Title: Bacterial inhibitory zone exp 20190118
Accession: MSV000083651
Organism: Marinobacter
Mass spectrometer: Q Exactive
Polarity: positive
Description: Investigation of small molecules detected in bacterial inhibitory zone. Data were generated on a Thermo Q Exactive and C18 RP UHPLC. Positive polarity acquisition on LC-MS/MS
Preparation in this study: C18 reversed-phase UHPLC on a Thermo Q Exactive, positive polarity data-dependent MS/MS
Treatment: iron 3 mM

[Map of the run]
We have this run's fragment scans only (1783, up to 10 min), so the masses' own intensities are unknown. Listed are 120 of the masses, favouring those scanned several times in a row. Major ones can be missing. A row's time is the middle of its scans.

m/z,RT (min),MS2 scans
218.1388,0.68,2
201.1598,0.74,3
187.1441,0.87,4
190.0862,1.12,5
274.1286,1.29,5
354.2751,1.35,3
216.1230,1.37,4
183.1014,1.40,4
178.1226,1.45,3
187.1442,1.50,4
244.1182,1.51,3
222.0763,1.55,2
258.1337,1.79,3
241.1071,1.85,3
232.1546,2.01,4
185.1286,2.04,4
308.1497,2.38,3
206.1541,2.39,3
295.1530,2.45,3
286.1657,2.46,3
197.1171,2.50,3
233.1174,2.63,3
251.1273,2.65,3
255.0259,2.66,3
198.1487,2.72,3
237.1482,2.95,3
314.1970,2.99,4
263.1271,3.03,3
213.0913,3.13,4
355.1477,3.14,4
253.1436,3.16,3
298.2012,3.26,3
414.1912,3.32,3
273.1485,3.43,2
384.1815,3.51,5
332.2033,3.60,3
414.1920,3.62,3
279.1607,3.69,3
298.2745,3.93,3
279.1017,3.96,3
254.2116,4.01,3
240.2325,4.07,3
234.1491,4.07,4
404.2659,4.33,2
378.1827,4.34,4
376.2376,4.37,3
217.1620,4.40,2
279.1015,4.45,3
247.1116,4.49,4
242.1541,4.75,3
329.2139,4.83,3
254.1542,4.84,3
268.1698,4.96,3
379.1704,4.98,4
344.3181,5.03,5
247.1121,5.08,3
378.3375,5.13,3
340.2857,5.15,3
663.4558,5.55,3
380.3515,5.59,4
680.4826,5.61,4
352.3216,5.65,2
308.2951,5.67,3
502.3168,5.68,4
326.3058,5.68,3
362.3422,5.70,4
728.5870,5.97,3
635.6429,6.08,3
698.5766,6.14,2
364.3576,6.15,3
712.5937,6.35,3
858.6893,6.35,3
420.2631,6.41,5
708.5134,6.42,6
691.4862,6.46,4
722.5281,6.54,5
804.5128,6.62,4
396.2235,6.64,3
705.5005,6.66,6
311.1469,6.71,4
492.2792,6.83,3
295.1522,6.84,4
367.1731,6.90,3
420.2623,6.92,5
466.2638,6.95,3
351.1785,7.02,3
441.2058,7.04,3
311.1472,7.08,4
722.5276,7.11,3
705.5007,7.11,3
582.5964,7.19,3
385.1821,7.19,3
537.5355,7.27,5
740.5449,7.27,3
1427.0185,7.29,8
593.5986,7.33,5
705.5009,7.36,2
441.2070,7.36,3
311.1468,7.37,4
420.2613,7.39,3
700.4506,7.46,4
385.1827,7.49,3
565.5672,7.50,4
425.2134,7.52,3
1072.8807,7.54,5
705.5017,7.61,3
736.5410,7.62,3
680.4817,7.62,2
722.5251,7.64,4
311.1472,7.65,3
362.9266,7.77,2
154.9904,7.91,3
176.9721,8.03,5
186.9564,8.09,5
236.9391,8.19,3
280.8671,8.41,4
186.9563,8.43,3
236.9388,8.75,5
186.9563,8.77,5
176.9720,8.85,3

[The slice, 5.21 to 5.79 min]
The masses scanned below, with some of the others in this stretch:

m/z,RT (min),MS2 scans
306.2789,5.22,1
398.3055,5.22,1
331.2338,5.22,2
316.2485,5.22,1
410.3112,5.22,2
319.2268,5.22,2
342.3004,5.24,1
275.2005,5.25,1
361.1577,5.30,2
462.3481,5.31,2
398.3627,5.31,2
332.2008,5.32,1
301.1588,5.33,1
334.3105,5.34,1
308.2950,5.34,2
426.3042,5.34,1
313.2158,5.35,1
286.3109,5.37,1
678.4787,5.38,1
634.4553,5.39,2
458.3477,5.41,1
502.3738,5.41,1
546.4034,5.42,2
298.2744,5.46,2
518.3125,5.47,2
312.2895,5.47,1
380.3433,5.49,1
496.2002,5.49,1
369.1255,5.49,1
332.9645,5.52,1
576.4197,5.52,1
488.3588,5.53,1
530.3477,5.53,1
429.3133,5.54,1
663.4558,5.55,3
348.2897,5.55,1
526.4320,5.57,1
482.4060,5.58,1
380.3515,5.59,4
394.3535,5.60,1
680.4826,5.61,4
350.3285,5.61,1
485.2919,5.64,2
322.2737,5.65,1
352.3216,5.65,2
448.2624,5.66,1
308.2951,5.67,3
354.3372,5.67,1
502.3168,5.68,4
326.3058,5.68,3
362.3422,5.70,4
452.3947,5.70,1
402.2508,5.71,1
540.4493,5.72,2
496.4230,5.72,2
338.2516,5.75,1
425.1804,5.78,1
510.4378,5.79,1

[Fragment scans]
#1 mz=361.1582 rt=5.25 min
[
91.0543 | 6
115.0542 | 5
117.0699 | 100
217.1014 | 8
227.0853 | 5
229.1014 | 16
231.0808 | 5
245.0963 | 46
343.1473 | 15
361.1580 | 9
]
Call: Tentative composition C27H21O+. A better scan would help confirm this. Estimated probability 0.68.
Annotated peaks: 91.0543: C7H7+ | 115.0542: C9H7+ | 117.0699: C9H9+ | 217.1014: C17H13+ | 227.0853: C18H11+ | 229.1014: C18H13+ | 231.0808: C17H11O+ | 245.0963: C18H13O+ | 343.1473: C27H19+ | 361.1580: precursor

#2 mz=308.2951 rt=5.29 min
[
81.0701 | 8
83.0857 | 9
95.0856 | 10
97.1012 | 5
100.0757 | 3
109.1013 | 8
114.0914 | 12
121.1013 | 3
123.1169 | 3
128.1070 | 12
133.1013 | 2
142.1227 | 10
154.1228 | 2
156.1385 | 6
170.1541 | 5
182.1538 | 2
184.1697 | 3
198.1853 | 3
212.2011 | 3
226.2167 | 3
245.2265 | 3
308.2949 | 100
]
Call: Ion C20H38NO+, likely [M+H]+ of C20H37NO; structure open. Estimated probability 0.78. Class: Fatty Acyls.
Annotated peaks: 81.0701: C6H9+ | 83.0857: C6H11+ | 95.0856: C7H11+ | 97.1012: C7H13+ | 100.0757: C5H10NO+ | 109.1013: C8H13+ | 114.0914: C6H12NO+ | 121.1013: C9H13+ | 123.1169: C9H15+ | 128.1070: C7H14NO+ | 133.1013: C10H13+ | 142.1227: C8H16NO+ | 154.1228: C9H16NO+ | 156.1385: C9H18NO+ | 170.1541: C10H20NO+ | 182.1538: C11H20NO+ | 184.1697: C11H22NO+ | 198.1853: C12H24NO+ | 212.2011: C13H26NO+ | 226.2167: C14H28NO+ | 245.2265: C18H29+ | 308.2949: precursor

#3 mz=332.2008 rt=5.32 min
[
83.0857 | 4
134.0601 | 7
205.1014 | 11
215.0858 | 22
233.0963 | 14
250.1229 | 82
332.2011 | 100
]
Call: Ion formula C23H26NO+; adduct and structure open. Estimated probability 0.99.
Annotated peaks: 83.0857: C6H11+ | 134.0601: C8H8NO+ | 205.1014: C16H13+ | 215.0858: C17H11+ | 233.0963: C17H13O+ | 250.1229: C17H16NO+ | 332.2011: precursor

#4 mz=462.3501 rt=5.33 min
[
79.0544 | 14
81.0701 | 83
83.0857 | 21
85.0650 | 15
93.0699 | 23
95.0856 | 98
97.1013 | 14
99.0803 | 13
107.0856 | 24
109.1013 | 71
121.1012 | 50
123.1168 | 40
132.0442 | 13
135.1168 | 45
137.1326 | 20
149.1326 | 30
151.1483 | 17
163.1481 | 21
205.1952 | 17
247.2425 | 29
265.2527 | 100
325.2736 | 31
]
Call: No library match. No formula scored well. Low-mass fragments fit 163.1481 C12H19+, 151.1483 C11H19+, 149.1326 C11H17+, 137.1326 C10H17+, 135.1168 C10H15+, 123.1168 C9H15+, 121.1012 C9H13+, 109.1013 C8H13+, 107.0856 C8H11+, 97.1013 C7H13+, 95.0856 C7H11+, 93.0699 C7H9+, 83.0857 C6H11+, 81.0701 C6H9+, 79.0544 C6H7+.

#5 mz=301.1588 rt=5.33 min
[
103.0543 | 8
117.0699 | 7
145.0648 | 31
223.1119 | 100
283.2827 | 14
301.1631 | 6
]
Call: Tentative composition C22H21O+. Estimated probability 0.84.
Annotated peaks: 103.0543: C8H7+ | 117.0699: C9H9+ | 145.0648: C10H9O+ | 223.1119: C16H15O+

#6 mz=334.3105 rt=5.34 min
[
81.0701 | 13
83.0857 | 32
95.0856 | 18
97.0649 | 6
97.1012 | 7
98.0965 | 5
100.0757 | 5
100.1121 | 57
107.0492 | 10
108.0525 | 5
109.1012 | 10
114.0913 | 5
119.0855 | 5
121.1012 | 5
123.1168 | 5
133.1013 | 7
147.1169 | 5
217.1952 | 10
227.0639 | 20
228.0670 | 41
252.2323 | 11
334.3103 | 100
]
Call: Ion formula C22H40NO+; adduct and structure open. Estimated probability 0.91.
Annotated peaks: 81.0701: C6H9+ | 83.0857: C6H11+ | 95.0856: C7H11+ | 97.0649: C6H9O+ | 97.1012: C7H13+ | 98.0965: C6H12N+ | 100.0757: C5H10NO+ | 100.1121: C6H14N+ | 107.0492: C7H7O+ | 109.1012: C8H13+ | 114.0913: C6H12NO+ | 119.0855: C9H11+ | 121.1012: C9H13+ | 123.1168: C9H15+ | 133.1013: C10H13+ | 147.1169: C11H15+ | 217.1952: C16H25+ | 252.2323: C16H30NO+ | 334.3103: precursor

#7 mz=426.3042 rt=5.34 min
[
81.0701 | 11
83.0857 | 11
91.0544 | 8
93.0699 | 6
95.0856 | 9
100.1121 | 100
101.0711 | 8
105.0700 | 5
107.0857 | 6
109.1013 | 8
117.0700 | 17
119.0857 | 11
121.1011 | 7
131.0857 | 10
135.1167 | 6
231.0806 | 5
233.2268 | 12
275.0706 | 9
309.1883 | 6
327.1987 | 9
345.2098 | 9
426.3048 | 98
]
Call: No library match. Candidate ion formulas, none certain: C24H44NO3S+, score 0.83. The first would be C24H43NO3S as [M+H]+. Under C24H44NO3S+: fragment formulas: 327.1987 C18H31O3S+, 309.1883 C18H29O2S+, 233.2268 C17H29+, 135.1167 C10H15+, 131.0857 C10H11+, 121.1011 C9H13+, 119.0857 C9H11+, 117.0700 C9H9+, 109.1013 C8H13+, 107.0857 C8H11+, 105.0700 C8H9+, 100.1121 C6H14N+, 95.0856 C7H11+, 93.0699 C7H9+, 91.0544 C7H7+, 83.0857 C6H11+, 81.0701 C6H9+.

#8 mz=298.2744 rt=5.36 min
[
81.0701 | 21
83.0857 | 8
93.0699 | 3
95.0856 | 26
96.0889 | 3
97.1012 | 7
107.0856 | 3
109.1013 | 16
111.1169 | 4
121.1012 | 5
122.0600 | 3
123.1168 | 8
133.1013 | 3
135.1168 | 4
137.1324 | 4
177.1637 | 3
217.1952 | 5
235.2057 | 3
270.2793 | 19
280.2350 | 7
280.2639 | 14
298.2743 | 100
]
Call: Ion formula C18H36NO2+; adduct and structure open. Estimated probability 1.00.
Annotated peaks: 81.0701: C6H9+ | 83.0857: C6H11+ | 93.0699: C7H9+ | 95.0856: C7H11+ | 97.1012: C7H13+ | 107.0856: C8H11+ | 109.1013: C8H13+ | 111.1169: C8H15+ | 121.1012: C9H13+ | 123.1168: C9H15+ | 133.1013: C10H13+ | 135.1168: C10H15+ | 137.1324: C10H17+ | 217.1952: C16H25+ | 235.2057: C16H27O+ | 270.2793: C17H36NO+ | 280.2639: C18H34NO+ | 298.2743: precursor

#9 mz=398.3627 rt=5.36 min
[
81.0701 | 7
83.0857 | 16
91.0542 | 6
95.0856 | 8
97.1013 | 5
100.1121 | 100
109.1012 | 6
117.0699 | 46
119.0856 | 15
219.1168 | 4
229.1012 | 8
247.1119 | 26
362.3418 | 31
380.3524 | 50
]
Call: Ion C24H48NO3+, likely [M+H]+ of C24H47NO3; structure open. Estimated probability 0.97. Class: Fatty Acyls.
Annotated peaks: 81.0701: C6H9+ | 83.0857: C6H11+ | 91.0542: C7H7+ | 95.0856: C7H11+ | 97.1013: C7H13+ | 100.1121: C6H14N+ | 109.1012: C8H13+ | 117.0699: C9H9+ | 119.0856: C9H11+ | 362.3418: C24H44NO+ | 380.3524: C24H46NO2+

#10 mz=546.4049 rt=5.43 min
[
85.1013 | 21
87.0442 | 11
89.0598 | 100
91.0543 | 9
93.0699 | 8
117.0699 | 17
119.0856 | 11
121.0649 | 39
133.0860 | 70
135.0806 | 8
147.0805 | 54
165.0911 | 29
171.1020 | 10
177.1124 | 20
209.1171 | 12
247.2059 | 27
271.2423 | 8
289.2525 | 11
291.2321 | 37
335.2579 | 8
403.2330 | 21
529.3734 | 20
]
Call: Tentatively CCCCCCCCCc1ccc(OCCOCCOCCOCCOCCOCCOCCO)cc1 or a related isomer (C29H52O8, [M+NH4]+). A better scan would help confirm this. Estimated probability 0.51.
Annotated peaks: 85.1013: C6H13+ | 87.0442: C4H7O2+ | 91.0543: C7H7+ | 93.0699: C7H9+ | 117.0699: C9H9+ | 119.0856: C9H11+ | 121.0649: C8H9O+ | 135.0806: C9H11O+ | 147.0805: C10H11O+ | 165.0911: C10H13O2+ | 171.1020: C9H15O3+ | 209.1171: C12H17O3+ | 247.2059: C17H27O+ | 271.2423: C20H31+ | 289.2525: C20H33O+ | 291.2321: C19H31O2+ | 403.2330: C20H35O8+ | 529.3734: C29H53O8+
Structure candidates for C29H52O8 [M+NH4]+, most likely first: CCCCCCCCCc1ccc(OCCOCCOCCOCCOCCOCCOCCO)cc1 0.18 | CCCCCCC(C)(C)c1ccc(OCCOCCOCCOCCOCCOCCOCCO)cc1 0.15 | something else 0.67

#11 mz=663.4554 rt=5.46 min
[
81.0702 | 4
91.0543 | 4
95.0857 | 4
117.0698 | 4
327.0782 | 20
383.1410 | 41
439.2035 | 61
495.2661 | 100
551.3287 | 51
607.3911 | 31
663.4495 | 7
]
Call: Level 3: C42H63O4P | [M+H]+ | Tris(2,4-di-tert-butylphenyl)phosphate or isomer | CC(C)(C)c1cc(C(C)(C)C)ccc1OP(=O)(Oc1ccc(C(C)(C)C)cc1C(C)(C)C)Oc1ccc(C(C)(C)C)cc1C(C)(C)C. (Organic acids and derivatives / Organic phosphoric acids and derivatives).
Annotated peaks: 383.1410: C22H24O4P+ | 439.2035: C26H32O4P+ | 495.2661: C30H40O4P+ | 551.3287: C34H48O4P+ | 607.3911: C38H56O4P+ | 663.4495: precursor

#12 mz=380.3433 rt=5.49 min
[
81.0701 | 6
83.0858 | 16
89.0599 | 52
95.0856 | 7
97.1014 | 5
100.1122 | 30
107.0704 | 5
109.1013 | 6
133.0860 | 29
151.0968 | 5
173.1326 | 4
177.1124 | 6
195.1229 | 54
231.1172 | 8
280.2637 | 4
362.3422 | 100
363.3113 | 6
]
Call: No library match. No formula scored well. Low-mass fragments fit 109.1013 C8H13+, 100.1122 C6H14N+, 95.0856 C7H11+, 89.0599 C4H9O2+, 83.0858 C6H11+, 81.0701 C6H9+. Possible markers: 89.0599 (polyethylene glycol unit).

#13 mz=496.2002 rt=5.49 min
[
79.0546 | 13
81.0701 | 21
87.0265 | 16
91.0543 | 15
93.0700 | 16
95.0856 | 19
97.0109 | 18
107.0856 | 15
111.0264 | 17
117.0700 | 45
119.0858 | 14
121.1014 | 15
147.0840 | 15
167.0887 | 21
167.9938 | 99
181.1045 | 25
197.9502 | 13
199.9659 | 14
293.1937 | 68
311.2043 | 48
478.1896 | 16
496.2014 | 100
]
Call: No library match. Candidate ion formulas, none certain: C24H34NO8S+, score 0.53. The first would be C24H33NO8S as [M+H]+. Under C24H34NO8S+: fragments: 478.1896 C24H32NO7S+, 293.1937 C18H29OS+, 181.1045 C11H17S+, 167.0887 C10H15S+, 147.0840 C7H15OS+, 121.1014 C9H13+, 119.0858 C9H11+, 117.0700 C9H9+, 111.0264 C6H7S+, 107.0856 C8H11+, 97.0109 C5H5S+, 95.0856 C7H11+, 93.0700 C7H9+, 91.0543 C7H7+, 87.0265 C4H7S+, 81.0701 C6H9+, 79.0546 C6H7+. Mass differences fit H2O to 478.1896.

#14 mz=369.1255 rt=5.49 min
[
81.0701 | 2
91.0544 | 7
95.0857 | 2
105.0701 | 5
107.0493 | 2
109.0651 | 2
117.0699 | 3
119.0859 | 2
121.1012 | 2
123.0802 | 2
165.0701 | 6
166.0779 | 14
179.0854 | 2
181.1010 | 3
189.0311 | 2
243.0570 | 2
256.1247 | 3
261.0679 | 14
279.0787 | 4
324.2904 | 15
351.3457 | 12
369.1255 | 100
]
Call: Ion C21H22O4P+, likely [M+H]+ of C21H21O4P; structure open. Estimated probability 1.00. Class: Organic phosphoric acids and derivatives.
Annotated peaks: 81.0701: C6H9+ | 91.0544: C7H7+ | 95.0857: C7H11+ | 105.0701: C8H9+ | 107.0493: C7H7O+ | 109.0651: C7H9O+ | 117.0699: C9H9+ | 119.0859: C9H11+ | 121.1012: C9H13+ | 165.0701: C13H9+ | 166.0779: C13H10+• | 179.0854: C14H11+ | 181.1010: C14H13+ | 189.0311: C7H10O4P+ | 256.1247: C20H16+• | 261.0679: C14H14O3P+ | 369.1255: precursor

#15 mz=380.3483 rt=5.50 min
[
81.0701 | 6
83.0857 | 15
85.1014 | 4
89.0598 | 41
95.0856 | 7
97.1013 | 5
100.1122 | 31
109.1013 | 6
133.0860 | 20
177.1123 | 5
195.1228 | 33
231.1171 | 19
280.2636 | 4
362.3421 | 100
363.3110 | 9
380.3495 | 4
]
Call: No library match. No formula scored well. Low-mass fragments fit 109.1013 C8H13+, 100.1122 C6H14N+, 97.1013 C7H13+, 95.0856 C7H11+, 89.0598 C4H9O2+, 83.0857 C6H11+, 81.0701 C6H9+. Possible markers: 89.0598 (polyethylene glycol unit).

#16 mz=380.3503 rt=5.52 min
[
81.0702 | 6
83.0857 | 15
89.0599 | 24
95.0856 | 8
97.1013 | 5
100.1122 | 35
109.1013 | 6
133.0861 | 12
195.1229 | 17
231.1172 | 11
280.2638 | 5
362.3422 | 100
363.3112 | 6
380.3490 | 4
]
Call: Ion C24H46NO2+, likely [M+H]+ of C24H45NO2; structure open. A better scan would help confirm this. Estimated probability 0.72.
Annotated peaks: 81.0702: C6H9+ | 83.0857: C6H11+ | 95.0856: C7H11+ | 97.1013: C7H13+ | 100.1122: C6H14N+ | 109.1013: C8H13+ | 280.2638: C18H34NO+ | 362.3422: C24H44NO+ | 380.3490: precursor

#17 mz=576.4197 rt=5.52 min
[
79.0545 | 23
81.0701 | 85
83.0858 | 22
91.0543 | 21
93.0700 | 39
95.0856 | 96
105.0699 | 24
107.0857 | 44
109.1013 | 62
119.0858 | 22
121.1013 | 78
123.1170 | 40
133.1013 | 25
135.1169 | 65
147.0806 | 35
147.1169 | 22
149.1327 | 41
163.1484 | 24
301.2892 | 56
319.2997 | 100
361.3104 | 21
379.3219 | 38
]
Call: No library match. Candidate ion formulas, none certain: C41H54NO+, score 0.30. Low-mass fragments fit 163.1484 C12H19+, 149.1327 C11H17+, 147.1169 C11H15+, 135.1169 C10H15+, 133.1013 C10H13+, 123.1170 C9H15+, 121.1013 C9H13+, 119.0858 C9H11+, 109.1013 C8H13+, 107.0857 C8H11+, 105.0699 C8H9+, 95.0856 C7H11+, 93.0700 C7H9+, 91.0543 C7H7+, 83.0858 C6H11+, 81.0701 C6H9+, 79.0545 C6H7+. Possible markers: 91.0543 (benzyl or tropylium).

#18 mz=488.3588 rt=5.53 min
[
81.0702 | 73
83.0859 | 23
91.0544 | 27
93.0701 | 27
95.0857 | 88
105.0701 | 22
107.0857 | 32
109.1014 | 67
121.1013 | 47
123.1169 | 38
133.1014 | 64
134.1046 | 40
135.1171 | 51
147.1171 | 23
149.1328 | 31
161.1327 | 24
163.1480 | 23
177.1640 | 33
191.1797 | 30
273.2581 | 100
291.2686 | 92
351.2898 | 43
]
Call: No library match. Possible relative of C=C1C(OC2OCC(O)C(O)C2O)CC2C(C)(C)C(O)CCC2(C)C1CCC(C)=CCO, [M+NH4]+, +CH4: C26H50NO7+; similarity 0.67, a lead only. No formula scored well. Low-mass fragments fit 163.1480 C12H19+, 161.1327 C12H17+, 149.1328 C11H17+, 147.1171 C11H15+, 135.1171 C10H15+, 133.1014 C10H13+, 123.1169 C9H15+, 121.1013 C9H13+, 109.1014 C8H13+, 107.0857 C8H11+, 105.0701 C8H9+, 95.0857 C7H11+, 93.0701 C7H9+, 91.0544 C7H7+, 83.0859 C6H11+, 81.0702 C6H9+. Possible markers: 91.0544 (benzyl or tropylium).

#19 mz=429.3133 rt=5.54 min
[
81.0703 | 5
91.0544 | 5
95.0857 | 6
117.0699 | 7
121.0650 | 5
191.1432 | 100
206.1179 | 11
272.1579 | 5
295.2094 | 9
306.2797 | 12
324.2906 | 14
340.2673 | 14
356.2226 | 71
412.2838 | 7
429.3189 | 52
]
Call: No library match. Candidate ion formulas, none certain: C26H41N2O3+, score 0.43. Low-mass fragments fit 117.0699 C9H9+, 95.0857 C7H11+, 91.0544 C7H7+, 81.0703 C6H9+.

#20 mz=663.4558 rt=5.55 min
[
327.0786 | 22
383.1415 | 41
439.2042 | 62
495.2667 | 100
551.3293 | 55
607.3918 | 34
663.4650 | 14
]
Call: C42H63O4P, seen as [M+H]+. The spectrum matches Tris(2,4-di-tert-butylphenyl)phosphate, CC(C)(C)c1ccc(OP(=O)(Oc2ccc(C(C)(C)C)cc2C(C)(C)C)Oc2ccc(C(C)(C)C)cc2C(C)(C)C)c(C(C)(C)C)c1 (MSI level 2). (Organic acids and derivatives > Organic phosphoric acids and derivatives).
Annotated peaks: 383.1415: C22H24O4P+ | 439.2042: C26H32O4P+ | 495.2667: C30H40O4P+ | 551.3293: C34H48O4P+ | 607.3918: C38H56O4P+

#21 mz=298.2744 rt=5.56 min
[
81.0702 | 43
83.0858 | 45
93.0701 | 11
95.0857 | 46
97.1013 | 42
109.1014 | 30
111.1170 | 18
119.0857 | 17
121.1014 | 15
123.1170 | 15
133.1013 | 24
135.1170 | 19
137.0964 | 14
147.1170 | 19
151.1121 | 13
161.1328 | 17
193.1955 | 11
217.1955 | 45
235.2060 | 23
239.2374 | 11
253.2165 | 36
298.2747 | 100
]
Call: Ion formula C18H36NO2+; adduct and structure open. Estimated probability 1.00.
Annotated peaks: 81.0702: C6H9+ | 83.0858: C6H11+ | 93.0701: C7H9+ | 95.0857: C7H11+ | 97.1013: C7H13+ | 109.1014: C8H13+ | 111.1170: C8H15+ | 119.0857: C9H11+ | 121.1014: C9H13+ | 123.1170: C9H15+ | 133.1013: C10H13+ | 135.1170: C10H15+ | 137.0964: C9H13O+ | 147.1170: C11H15+ | 151.1121: C10H15O+ | 161.1328: C12H17+ | 193.1955: C14H25+ | 217.1955: C16H25+ | 235.2060: C16H27O+ | 239.2374: C16H31O+ | 253.2165: C16H29O2+ | 298.2747: precursor

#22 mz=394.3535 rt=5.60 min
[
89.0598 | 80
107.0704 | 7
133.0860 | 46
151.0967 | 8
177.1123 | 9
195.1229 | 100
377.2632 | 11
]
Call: Tentatively 2-[2-[2-(2-tridecoxyethoxy)ethoxy]ethoxy]ethanol, CCCCCCCCCCCCCOCCOCCOCCOCCO or a related isomer (C21H44O5, [M+NH4]+). Estimated probability 0.63. Class: Organooxygen compounds.
Annotated peaks: 107.0704: C4H11O3+ | 151.0967: C6H15O4+ | 195.1229: C8H19O5+

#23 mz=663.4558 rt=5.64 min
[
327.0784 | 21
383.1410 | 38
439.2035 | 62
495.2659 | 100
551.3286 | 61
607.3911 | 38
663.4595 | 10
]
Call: [M+H]+, C42H63O4P, CC(C)(C)c1ccc(OP(=O)(Oc2ccc(C(C)(C)C)cc2C(C)(C)C)Oc2ccc(C(C)(C)C)cc2C(C)(C)C)c(C(C)(C)C)c1, Tris(2,4-di-tert-butylphenyl)phosphate [level 2]. (Organic acids and derivatives > Organic phosphoric acids and derivatives).
Annotated peaks: 383.1410: C22H24O4P+ | 439.2035: C26H32O4P+ | 495.2659: C30H40O4P+ | 551.3286: C34H48O4P+ | 607.3911: C38H56O4P+ | 663.4595: precursor

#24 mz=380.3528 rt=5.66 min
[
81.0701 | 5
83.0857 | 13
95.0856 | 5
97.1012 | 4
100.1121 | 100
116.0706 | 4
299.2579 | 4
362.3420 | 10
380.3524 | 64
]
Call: Ion formula C24H46NO2+; adduct and structure open. Estimated probability 0.99.
Annotated peaks: 81.0701: C6H9+ | 83.0857: C6H11+ | 95.0856: C7H11+ | 97.1012: C7H13+ | 100.1121: C6H14N+ | 116.0706: C5H10NO2+ | 362.3420: C24H44NO+ | 380.3524: precursor

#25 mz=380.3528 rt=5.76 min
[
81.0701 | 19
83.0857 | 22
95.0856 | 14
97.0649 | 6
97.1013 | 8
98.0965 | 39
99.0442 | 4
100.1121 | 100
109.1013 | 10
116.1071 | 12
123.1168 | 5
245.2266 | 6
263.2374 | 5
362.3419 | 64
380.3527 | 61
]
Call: Ion formula C24H46NO2+; adduct and structure open. Estimated probability 0.99. Class: Fatty Acyls.
Annotated peaks: 81.0701: C6H9+ | 83.0857: C6H11+ | 95.0856: C7H11+ | 97.0649: C6H9O+ | 97.1013: C7H13+ | 98.0965: C6H12N+ | 99.0442: C5H7O2+ | 100.1121: C6H14N+ | 109.1013: C8H13+ | 116.1071: C6H14NO+ | 123.1168: C9H15+ | 263.2374: C18H31O+ | 362.3419: C24H44NO+ | 380.3527: precursor

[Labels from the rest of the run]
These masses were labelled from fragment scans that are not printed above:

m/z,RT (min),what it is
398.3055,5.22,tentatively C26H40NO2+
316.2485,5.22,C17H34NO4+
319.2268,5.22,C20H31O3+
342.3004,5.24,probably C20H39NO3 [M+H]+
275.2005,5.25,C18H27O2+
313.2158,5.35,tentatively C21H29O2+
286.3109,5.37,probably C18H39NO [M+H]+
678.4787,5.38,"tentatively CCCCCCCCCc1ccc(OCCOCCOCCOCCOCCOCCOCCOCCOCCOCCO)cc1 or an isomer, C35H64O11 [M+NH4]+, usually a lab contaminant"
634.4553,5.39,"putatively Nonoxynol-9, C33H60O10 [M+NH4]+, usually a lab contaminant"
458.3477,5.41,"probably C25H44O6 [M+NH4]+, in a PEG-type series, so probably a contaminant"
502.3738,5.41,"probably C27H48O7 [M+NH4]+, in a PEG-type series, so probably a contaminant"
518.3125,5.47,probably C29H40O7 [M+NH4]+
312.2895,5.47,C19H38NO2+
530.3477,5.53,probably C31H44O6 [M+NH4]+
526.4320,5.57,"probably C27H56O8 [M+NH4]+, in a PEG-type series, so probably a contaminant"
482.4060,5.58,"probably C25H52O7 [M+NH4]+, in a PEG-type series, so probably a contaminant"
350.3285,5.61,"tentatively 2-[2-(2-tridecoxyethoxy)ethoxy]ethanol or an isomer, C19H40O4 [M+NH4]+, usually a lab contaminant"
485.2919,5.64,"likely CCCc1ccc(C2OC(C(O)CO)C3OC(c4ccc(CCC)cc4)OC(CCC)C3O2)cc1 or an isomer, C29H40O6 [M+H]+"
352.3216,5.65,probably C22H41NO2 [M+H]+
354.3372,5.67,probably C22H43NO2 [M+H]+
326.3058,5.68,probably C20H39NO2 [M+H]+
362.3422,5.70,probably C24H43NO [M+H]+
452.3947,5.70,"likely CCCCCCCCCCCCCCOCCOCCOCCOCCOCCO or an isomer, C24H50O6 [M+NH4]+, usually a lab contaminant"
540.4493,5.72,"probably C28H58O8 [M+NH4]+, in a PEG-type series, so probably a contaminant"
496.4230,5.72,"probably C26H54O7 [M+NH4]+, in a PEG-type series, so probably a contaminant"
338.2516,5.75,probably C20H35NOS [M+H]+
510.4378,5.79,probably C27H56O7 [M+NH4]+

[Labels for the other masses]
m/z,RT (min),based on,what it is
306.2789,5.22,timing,probably [M+H-2H2O]+ of the molecule that gives 342.3004 (C20H39NO3)
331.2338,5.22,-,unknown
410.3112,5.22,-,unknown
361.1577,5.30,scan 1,tentatively C27H21O+
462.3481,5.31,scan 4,unknown
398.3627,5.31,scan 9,probably C24H47NO3 [M+H]+
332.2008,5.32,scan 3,C23H26NO+
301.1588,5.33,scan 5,tentatively C22H21O+
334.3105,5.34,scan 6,C22H40NO+
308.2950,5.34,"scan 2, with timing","probably C20H37NO [M+H]+, though it may just be [M+Na]+ of the molecule that gives 286.3109 (C18H39NO)"
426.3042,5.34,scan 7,unknown
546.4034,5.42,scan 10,"tentatively CCCCCCCCCc1ccc(OCCOCCOCCOCCOCCOCCOCCO)cc1 or an isomer, C29H52O8 [M+NH4]+, usually a lab contaminant"
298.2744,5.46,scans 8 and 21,C18H36NO2+
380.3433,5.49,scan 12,unknown
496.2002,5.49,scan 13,unknown
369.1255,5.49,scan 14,probably C21H21O4P [M+H]+
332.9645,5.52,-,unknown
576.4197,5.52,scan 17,unknown
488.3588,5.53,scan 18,unknown
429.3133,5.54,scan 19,unknown
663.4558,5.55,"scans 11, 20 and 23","putatively Tris(2,4-di-tert-butylphenyl)phosphate, C42H63O4P [M+H]+, usually a lab contaminant"
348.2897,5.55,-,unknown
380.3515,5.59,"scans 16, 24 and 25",probably C24H45NO2 [M+H]+
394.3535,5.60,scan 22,"tentatively 2-[2-[2-(2-tridecoxyethoxy)ethoxy]ethoxy]ethanol or an isomer, C21H44O5 [M+NH4]+, usually a lab contaminant"
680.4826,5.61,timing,"probably [M+NH4]+ of the molecule that gives 663.4558 (putatively Tris(2,4-di-tert-butylphenyl)phosphate), usually a lab contaminant"
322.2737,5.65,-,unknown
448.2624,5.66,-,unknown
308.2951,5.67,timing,probably [M+H-H2O]+ of the molecule that gives 326.3058 (C20H39NO2)
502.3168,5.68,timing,probably [M+NH4]+ of the molecule that gives 485.2919 (C29H40O6)
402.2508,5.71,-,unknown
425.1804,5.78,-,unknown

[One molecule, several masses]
- At 5.24 min, 2 masses probably come from one molecule, C20H39NO3: 342.3004 [M+H]+ and 306.2789 [M+H-2H2O]+.
- At 5.55 min, 2 masses probably come from one molecule, putatively Tris(2,4-di-tert-butylphenyl)phosphate (C42H63O4P), usually a lab contaminant: 663.4558 [M+H]+ and 680.4826 [M+NH4]+.
- At 5.64 min, 2 masses probably come from one molecule, likely CCCc1ccc(C2OC(C(O)CO)C3OC(c4ccc(CCC)cc4)OC(CCC)C3O2)cc1 or an isomer (C29H40O6): 485.2919 [M+H]+ and 502.3168 [M+NH4]+.
- At 5.68 min, 2 masses probably come from one molecule, C20H39NO2: 326.3058 [M+H]+ and 308.2951 [M+H-H2O]+.